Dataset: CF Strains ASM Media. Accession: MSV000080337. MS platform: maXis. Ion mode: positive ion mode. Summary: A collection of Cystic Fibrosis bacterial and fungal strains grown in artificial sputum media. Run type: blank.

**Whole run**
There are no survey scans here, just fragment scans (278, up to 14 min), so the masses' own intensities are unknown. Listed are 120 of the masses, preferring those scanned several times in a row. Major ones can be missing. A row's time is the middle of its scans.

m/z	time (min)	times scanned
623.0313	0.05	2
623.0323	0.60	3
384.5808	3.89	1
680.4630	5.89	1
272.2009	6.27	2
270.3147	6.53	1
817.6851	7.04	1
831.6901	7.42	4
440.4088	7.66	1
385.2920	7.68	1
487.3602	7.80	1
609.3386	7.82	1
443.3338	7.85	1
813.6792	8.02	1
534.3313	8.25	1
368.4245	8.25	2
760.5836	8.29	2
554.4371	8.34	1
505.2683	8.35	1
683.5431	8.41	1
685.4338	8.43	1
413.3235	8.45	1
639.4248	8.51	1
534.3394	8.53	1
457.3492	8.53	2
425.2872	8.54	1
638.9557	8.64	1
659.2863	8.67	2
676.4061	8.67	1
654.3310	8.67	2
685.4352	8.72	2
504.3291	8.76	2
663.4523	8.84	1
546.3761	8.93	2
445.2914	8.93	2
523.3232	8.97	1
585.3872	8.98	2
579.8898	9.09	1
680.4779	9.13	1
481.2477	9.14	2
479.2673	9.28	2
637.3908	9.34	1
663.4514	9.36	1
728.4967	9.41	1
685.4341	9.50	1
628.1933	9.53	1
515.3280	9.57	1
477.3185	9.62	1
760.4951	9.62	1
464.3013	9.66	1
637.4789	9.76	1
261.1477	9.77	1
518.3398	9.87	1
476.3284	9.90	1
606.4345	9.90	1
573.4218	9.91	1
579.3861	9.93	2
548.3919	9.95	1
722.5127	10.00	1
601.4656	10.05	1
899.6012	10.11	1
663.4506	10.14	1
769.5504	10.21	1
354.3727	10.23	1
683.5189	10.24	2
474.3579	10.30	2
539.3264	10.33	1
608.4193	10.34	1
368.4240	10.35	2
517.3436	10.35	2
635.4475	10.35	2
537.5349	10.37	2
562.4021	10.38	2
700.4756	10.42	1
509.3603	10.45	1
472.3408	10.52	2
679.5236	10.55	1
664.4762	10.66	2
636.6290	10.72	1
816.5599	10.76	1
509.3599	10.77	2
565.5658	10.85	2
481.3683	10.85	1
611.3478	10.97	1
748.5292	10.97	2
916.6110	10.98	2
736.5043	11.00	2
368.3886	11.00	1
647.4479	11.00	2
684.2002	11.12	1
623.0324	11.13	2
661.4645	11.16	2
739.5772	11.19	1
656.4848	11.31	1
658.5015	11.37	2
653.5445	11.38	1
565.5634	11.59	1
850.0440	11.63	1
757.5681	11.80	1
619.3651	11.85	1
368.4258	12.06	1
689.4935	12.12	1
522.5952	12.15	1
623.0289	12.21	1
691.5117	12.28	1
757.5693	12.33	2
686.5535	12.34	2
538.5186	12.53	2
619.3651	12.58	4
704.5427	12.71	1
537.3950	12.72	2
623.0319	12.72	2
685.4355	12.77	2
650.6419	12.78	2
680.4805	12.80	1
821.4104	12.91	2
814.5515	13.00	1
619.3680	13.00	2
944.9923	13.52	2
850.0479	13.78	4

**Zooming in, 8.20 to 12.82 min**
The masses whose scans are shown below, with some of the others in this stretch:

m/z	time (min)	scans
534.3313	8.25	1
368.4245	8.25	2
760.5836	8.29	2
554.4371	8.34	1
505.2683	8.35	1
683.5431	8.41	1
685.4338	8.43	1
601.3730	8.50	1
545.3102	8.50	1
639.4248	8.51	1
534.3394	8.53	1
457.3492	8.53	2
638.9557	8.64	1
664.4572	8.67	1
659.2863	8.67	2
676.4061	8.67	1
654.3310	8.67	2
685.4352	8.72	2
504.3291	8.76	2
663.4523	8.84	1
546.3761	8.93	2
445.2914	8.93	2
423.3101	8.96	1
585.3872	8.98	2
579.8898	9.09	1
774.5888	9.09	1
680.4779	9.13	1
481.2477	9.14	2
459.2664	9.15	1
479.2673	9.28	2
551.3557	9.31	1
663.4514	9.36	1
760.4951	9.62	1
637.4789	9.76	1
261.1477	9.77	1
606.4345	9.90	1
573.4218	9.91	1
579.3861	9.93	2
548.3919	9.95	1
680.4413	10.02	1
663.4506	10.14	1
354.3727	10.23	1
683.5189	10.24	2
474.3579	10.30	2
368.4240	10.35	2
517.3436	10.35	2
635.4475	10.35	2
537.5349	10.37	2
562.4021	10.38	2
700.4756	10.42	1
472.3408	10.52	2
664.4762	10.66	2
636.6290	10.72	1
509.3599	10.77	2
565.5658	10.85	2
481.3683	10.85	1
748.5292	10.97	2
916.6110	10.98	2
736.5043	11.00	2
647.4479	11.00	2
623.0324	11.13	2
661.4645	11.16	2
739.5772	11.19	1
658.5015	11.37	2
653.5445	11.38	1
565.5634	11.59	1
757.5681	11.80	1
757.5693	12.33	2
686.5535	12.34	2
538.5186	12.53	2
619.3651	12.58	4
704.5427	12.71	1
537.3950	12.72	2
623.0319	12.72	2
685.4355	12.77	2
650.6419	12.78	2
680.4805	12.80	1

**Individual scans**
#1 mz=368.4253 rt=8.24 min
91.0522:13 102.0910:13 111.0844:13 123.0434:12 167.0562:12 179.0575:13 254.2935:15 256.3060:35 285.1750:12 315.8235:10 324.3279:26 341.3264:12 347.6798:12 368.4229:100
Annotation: Ion C25H54N+, likely [M]+ of C25H54N; structure open. Much of the strong signal is not assigned to this ion.

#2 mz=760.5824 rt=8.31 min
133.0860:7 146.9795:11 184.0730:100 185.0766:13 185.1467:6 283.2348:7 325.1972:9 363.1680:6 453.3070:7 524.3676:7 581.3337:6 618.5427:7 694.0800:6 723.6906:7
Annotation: Probably PC 34:1, C42H82NO8P, as [M+H]+. Confidence 0.75.
Annotated peaks:
  184.0730 C5H15NO4P+
  325.1972 C25H25+
  524.3676 C26H55NO7P+

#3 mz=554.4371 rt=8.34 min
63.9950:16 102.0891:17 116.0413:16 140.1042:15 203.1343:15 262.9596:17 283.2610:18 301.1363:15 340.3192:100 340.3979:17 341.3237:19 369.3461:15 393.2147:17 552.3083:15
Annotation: Tentative composition C32H60NO6+. This scan alone may not settle the call. Much of the strong signal is not assigned to this ion.

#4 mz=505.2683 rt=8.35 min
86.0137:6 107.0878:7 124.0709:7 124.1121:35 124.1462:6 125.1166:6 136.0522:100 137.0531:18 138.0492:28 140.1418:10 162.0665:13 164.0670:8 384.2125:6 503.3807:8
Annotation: Small ions: 124.1121 C8H14N+.

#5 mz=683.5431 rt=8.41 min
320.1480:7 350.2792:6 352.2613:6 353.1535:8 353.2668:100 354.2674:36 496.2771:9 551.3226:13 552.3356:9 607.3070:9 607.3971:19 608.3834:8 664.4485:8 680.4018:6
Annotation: Ion formula C38H76NaO8+; adduct and structure open. This scan alone may not settle the call. Confidence 0.97.

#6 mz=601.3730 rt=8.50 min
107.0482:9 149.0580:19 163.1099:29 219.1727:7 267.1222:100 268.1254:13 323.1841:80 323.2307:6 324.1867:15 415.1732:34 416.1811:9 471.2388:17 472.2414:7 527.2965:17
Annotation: Ion C35H53O8+, likely [M+H]+ of C35H52O8; structure open. Confidence 0.77.
Ranked candidates for C35H52O8 [M+H]+:
  12% CC(C)(C)c1cc(CCC(=O)OCC(CO)(CO)COC(=O)CCc2cc(C(C)(C)C)c(O)c(C(C)(C)C)c2)ccc1O (in silico)
  88% other
Annotated peaks:
  107.0482 C7H7O+
  219.1727 C15H23O+
  267.1222 C14H19O5+
  323.1841 C18H27O5+
  415.1732 C23H27O7+
  471.2388 C27H35O7+
  527.2965 C31H43O7+

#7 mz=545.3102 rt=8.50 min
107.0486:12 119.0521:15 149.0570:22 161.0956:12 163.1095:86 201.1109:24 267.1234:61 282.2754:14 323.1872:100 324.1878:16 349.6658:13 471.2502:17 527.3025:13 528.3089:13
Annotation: Ion formula C31H45O8+; adduct and structure open. This scan alone may not settle the call.

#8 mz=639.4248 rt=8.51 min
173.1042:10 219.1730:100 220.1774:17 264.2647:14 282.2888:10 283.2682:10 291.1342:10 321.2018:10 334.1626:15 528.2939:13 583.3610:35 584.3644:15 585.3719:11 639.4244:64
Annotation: Tentative composition C39H59O7+. This ion alone may not settle the call. Confidence 0.69.
Annotated peaks:
  219.1730 C15H23O+
  583.3610 C35H51O7+
  639.4244 precursor

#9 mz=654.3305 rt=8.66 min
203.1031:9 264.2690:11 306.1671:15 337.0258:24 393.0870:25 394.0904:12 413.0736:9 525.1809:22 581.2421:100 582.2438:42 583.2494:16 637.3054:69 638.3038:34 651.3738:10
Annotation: Tentative composition C33H54NO8P2+. The call may need more than this one scan. Confidence 0.55.
Annotated peaks:
  264.2690 C18H34N+
  393.0870 C15H23O8P2+
  525.1809 C25H35O8P2+
  581.2421 C29H43O8P2+
  637.3054 C33H51O8P2+
  638.3038 C32H50NO8P2+

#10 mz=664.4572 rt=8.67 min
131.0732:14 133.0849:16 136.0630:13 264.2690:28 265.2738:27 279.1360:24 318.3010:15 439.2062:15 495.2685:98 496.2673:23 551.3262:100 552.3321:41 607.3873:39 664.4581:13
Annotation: Tentative composition C42H64O4P+. What was isolated is the M+1 isotope of that ion. Confidence 0.69.

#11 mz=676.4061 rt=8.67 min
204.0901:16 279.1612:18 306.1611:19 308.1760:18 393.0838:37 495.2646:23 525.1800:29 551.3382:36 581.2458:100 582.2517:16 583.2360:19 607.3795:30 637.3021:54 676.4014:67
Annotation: No confident match or formula.

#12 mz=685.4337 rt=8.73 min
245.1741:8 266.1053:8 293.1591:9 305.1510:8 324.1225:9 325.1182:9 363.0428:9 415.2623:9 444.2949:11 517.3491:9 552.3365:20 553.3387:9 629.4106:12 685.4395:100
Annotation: Tentative composition C42H63NaO4P+. This ion alone may not settle the call.

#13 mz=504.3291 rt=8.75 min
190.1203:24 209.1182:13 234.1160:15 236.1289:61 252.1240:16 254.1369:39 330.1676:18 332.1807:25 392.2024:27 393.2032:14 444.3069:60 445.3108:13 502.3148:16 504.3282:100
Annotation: Mass differences fit C2H4O2 to 444.3069.

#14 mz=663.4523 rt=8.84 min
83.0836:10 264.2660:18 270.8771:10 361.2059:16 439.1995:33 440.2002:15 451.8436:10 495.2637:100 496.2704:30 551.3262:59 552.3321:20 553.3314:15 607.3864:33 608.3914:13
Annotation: Tentatively Tris(2,4-di-tert-butylphenyl)phosphate, CC(C)(C)c1ccc(OP(=O)(Oc2ccc(C(C)(C)C)cc2C(C)(C)C)Oc2ccc(C(C)(C)C)cc2C(C)(C)C)c(C(C)(C)C)c1 or a related isomer (C42H63O4P, [M+H]+). Confidence 0.58. Class: Organic phosphoric acids and derivatives.
Ranked candidates for C42H63O4P [M+H]+:
  43% Tris(2,4-di-tert-butylphenyl)phosphate, CC(C)(C)c1ccc(OP(=O)(Oc2ccc(C(C)(C)C)cc2C(C)(C)C)Oc2ccc(C(C)(C)C)cc2C(C)(C)C)c(C(C)(C)C)c1
  4% tris(2,6-ditert-butylphenyl) phosphate, CC(C)(C)c1cccc(C(C)(C)C)c1OP(=O)(Oc1c(C(C)(C)C)cccc1C(C)(C)C)Oc1c(C(C)(C)C)cccc1C(C)(C)C
  53% other
Annotated peaks:
  495.2637 C30H40O4P+
  551.3262 C34H48O4P+
  607.3864 C38H56O4P+

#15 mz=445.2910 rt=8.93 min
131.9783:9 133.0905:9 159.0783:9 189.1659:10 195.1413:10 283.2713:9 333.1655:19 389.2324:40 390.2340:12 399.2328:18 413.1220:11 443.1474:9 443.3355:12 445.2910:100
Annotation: Tentative composition C25H42NaO5+. This ion alone may not settle the call.

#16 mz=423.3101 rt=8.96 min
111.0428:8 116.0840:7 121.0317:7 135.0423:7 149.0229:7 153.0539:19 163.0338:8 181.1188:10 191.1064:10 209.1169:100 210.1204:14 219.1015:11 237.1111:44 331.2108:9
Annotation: Tentative composition C25H43O5+. Confidence 0.58.
Annotated peaks:
  111.0428 C6H7O2+
  149.0229 C8H5O3+
  153.0539 C8H9O3+
  191.1064 C12H15O2+
  209.1169 C12H17O3+
  219.1015 C13H15O3+
  237.1111 C13H17O4+

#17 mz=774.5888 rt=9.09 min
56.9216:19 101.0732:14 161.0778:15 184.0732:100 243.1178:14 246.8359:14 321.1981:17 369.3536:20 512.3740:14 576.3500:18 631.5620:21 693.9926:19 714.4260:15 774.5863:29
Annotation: A weak lead: PC 34:3, C42H78NO8P, [M+NH4]+. What was isolated is the M+1 isotope of that ion. Confidence 0.53.

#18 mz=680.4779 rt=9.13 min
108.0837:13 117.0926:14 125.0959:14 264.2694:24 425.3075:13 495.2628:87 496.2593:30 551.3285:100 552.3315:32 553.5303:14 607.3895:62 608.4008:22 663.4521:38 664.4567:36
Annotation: Tentative composition C42H67NO4P+. Confidence 0.58.
Annotated peaks:
  125.0959 C8H13O+
  264.2694 C18H34N+
  495.2628 C30H40O4P+
  496.2593 C29H39NO4P+
  551.3285 C34H48O4P+
  607.3895 C38H56O4P+
  663.4521 C42H64O4P+

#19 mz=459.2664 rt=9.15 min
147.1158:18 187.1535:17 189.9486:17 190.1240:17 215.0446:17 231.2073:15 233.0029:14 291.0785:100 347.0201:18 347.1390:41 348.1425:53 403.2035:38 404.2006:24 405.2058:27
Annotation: Mass differences fit C4H8 to 403.2035.

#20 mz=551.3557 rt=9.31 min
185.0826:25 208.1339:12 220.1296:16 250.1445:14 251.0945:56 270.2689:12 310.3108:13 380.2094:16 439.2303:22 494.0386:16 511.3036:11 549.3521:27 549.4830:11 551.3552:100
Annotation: Tentative composition C29H52NaO8+. This scan alone may not settle the call.

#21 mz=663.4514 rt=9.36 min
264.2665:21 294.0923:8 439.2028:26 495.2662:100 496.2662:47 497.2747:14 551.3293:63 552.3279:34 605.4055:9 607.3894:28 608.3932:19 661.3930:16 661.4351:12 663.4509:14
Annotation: [M+H]+ of C42H63O4P; best candidate, uncertain: Tris(2,4-di-tert-butylphenyl)phosphate, CC(C)(C)c1ccc(OP(=O)(Oc2ccc(C(C)(C)C)cc2C(C)(C)C)Oc2ccc(C(C)(C)C)cc2C(C)(C)C)c(C(C)(C)C)c1. Confidence 0.52. Class: Organic phosphoric acids and derivatives.
Ranked candidates for C42H63O4P [M+H]+:
  52% Tris(2,4-di-tert-butylphenyl)phosphate, CC(C)(C)c1ccc(OP(=O)(Oc2ccc(C(C)(C)C)cc2C(C)(C)C)Oc2ccc(C(C)(C)C)cc2C(C)(C)C)c(C(C)(C)C)c1
  48% other
Annotated peaks:
  439.2028 C26H32O4P+
  495.2662 C30H40O4P+
  551.3293 C34H48O4P+
  607.3894 C38H56O4P+
  663.4509 precursor

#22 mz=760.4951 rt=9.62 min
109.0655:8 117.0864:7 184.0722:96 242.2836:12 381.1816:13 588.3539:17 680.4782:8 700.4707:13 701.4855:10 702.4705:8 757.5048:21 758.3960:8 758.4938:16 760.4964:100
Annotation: Precursor ion composition C43H71NO8P+; no structure assigned.
Annotated peaks:
  109.0655 C7H9O+
  184.0722 C5H15NO4P+
  242.2836 C16H36N+
  381.1816 C20H30O5P+
  680.4782 C42H67NO4P+
  700.4707 C41H67NO6P+
  760.4964 precursor

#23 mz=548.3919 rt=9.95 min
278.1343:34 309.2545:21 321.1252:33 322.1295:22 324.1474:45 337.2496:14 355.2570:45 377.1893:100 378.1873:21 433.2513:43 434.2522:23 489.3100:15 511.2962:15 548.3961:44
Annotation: Unassigned.

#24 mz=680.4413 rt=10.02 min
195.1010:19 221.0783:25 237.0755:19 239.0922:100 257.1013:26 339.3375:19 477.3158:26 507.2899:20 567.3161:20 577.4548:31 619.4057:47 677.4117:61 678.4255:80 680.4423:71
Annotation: No confident match or formula.

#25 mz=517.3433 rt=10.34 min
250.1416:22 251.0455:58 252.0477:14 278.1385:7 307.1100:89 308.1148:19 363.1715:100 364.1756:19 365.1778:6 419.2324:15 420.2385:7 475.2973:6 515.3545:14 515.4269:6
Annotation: Ion C31H50O4P+, likely [M+H]+ of C31H49O4P; structure open. Confidence 0.91.
Ranked candidates for C31H49O4P [M+H]+:
  14% CC(C)OP(=O)(Oc1ccc(C(C)(C)C)cc1C(C)(C)C)Oc1ccc(C(C)(C)C)cc1C(C)(C)C (in silico)
  6% CCCOP(=O)(Oc1ccc(C(C)(C)C)cc1C(C)(C)C)Oc1ccc(C(C)(C)C)cc1C(C)(C)C (in silico)
  80% other
Annotated peaks:
  251.0455 C12H12O4P+
  307.1100 C16H20O4P+
  363.1715 C20H28O4P+
  419.2324 C24H36O4P+
  475.2973 C28H44O4P+

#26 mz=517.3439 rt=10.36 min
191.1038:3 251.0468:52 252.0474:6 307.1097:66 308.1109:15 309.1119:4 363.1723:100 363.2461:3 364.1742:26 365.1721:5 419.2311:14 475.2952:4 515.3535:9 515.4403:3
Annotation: Ion C31H50O4P+, likely [M+H]+ of C31H49O4P; structure open. Confidence 0.94.
Ranked candidates for C31H49O4P [M+H]+:
  14% CC(C)OP(=O)(Oc1ccc(C(C)(C)C)cc1C(C)(C)C)Oc1ccc(C(C)(C)C)cc1C(C)(C)C (in silico)
  6% CCCOP(=O)(Oc1ccc(C(C)(C)C)cc1C(C)(C)C)Oc1ccc(C(C)(C)C)cc1C(C)(C)C (in silico)
  80% other
Annotated peaks:
  251.0468 C12H12O4P+
  307.1097 C16H20O4P+
  363.1723 C20H28O4P+
  419.2311 C24H36O4P+

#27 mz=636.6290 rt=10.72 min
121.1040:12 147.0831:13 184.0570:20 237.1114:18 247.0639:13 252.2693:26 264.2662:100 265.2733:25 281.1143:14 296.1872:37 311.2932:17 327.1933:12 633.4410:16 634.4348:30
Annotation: Lipid: Cer 18:1;O2/23:0 (C41H81NO3, [M+H]+).
Annotated peaks:
  252.2693 C17H34N+
  311.2932 C20H39O2+

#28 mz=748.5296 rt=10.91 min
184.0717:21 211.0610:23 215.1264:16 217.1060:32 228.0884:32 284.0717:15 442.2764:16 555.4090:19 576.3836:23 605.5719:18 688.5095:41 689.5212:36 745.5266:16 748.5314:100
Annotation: Formula only (level 4): ion C43H75NO7P+; adduct uncertain.
Annotated peaks:
  215.1264 C11H19O4+
  576.3836 C33H55NO5P+
  688.5095 C41H71NO5P+
  748.5314 precursor

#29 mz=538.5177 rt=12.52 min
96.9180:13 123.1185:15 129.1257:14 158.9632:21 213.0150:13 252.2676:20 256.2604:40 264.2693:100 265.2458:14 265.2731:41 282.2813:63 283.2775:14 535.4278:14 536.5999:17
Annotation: Level 3: Cer 18:1;O2/16:0 | C34H67NO3 | [M+H]+. Double-bond positions are not determined.
Annotated peaks:
  252.2676 C17H34N+
  264.2693 C18H34N+
  282.2813 C18H36NO+

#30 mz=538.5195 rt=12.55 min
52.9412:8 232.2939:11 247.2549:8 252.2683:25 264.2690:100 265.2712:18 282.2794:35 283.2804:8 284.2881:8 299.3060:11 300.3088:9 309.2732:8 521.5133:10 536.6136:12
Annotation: Level 3: Cer 18:1;O2/16:0 | C34H67NO3 | [M+H]+. Double-bond positions are not determined.
Annotated peaks:
  252.2683 C17H34N+
  264.2690 C18H34N+
  282.2794 C18H36NO+

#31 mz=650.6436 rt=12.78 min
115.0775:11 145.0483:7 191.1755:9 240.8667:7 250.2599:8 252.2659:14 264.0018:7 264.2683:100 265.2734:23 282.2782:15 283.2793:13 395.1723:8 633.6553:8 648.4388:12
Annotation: Cer 18:1;O2/24:0, C42H83NO3, [M+H]+; ceramide by its class-specific fragments. Double-bond positions are not determined.
Annotated peaks:
  264.2683 C18H34N+
  282.2782 C18H36NO+

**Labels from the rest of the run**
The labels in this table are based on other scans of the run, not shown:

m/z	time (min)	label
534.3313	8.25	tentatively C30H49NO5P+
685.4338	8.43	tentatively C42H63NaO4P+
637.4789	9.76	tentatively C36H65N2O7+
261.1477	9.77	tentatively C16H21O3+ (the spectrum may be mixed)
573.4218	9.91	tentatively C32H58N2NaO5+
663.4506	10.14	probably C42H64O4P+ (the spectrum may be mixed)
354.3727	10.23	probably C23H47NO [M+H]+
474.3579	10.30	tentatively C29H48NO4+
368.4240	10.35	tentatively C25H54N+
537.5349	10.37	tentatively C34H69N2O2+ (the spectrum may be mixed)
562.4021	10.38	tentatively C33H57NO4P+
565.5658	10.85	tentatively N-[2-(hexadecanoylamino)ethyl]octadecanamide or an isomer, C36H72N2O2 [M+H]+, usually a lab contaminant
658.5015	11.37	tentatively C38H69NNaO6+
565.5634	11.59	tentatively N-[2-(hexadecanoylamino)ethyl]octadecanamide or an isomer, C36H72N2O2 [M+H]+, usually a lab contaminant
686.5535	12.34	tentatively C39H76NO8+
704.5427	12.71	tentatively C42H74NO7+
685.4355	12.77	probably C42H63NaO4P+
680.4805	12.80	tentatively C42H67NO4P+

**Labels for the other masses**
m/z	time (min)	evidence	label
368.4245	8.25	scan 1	probably C25H54N [M]+ (the spectrum may be mixed)
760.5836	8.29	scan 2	likely PC 34:1, C42H82NO8P [M+H]+
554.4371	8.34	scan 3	tentatively C32H60NO6+ (the spectrum may be mixed)
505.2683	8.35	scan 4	unassigned
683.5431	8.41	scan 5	probably C38H76NaO8+
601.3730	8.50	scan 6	probably C35H52O8 [M+H]+
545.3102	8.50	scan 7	probably C31H45O8+
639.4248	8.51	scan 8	tentatively C39H59O7+
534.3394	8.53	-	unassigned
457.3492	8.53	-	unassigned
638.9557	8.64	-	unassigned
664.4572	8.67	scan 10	perhaps an isotope peak of C42H64O4P+
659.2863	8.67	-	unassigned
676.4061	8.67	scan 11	unassigned
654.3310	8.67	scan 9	tentatively C33H54NO8P2+
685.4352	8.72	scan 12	tentatively C42H63NaO4P+
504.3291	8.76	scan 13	unassigned
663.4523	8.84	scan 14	tentatively Tris(2,4-di-tert-butylphenyl)phosphate or an isomer, C42H63O4P [M+H]+, usually a lab contaminant
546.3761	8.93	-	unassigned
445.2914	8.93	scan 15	tentatively C25H42NaO5+
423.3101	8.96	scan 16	tentatively C25H43O5+
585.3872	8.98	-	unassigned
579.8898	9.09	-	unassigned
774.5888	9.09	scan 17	perhaps an isotope peak of C42H82N2O8P+
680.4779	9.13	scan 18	tentatively C42H67NO4P+
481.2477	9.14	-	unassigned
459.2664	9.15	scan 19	unassigned
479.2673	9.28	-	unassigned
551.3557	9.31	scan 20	tentatively C29H52NaO8+
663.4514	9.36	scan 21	tentatively Tris(2,4-di-tert-butylphenyl)phosphate, C42H63O4P [M+H]+, usually a lab contaminant
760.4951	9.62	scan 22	C43H71NO8P+
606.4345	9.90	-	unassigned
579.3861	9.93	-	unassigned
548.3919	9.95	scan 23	unassigned
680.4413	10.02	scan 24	unassigned
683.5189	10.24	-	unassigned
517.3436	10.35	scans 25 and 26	probably C31H49O4P [M+H]+
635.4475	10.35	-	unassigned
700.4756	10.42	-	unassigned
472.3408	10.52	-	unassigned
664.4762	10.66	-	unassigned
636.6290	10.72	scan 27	Cer 18:1;O2/23:0, C41H81NO3 [M+H]+
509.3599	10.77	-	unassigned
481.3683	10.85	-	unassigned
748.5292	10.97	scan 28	C43H75NO7P+
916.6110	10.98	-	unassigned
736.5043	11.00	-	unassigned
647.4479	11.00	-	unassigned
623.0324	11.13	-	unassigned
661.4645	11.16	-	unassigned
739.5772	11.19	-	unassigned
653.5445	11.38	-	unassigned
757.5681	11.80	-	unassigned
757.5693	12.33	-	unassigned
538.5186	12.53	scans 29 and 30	Cer 18:1;O2/16:0, C34H67NO3 [M+H]+
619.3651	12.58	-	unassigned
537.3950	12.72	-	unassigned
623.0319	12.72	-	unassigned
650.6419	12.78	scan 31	Cer 18:1;O2/24:0, C42H83NO3 [M+H]+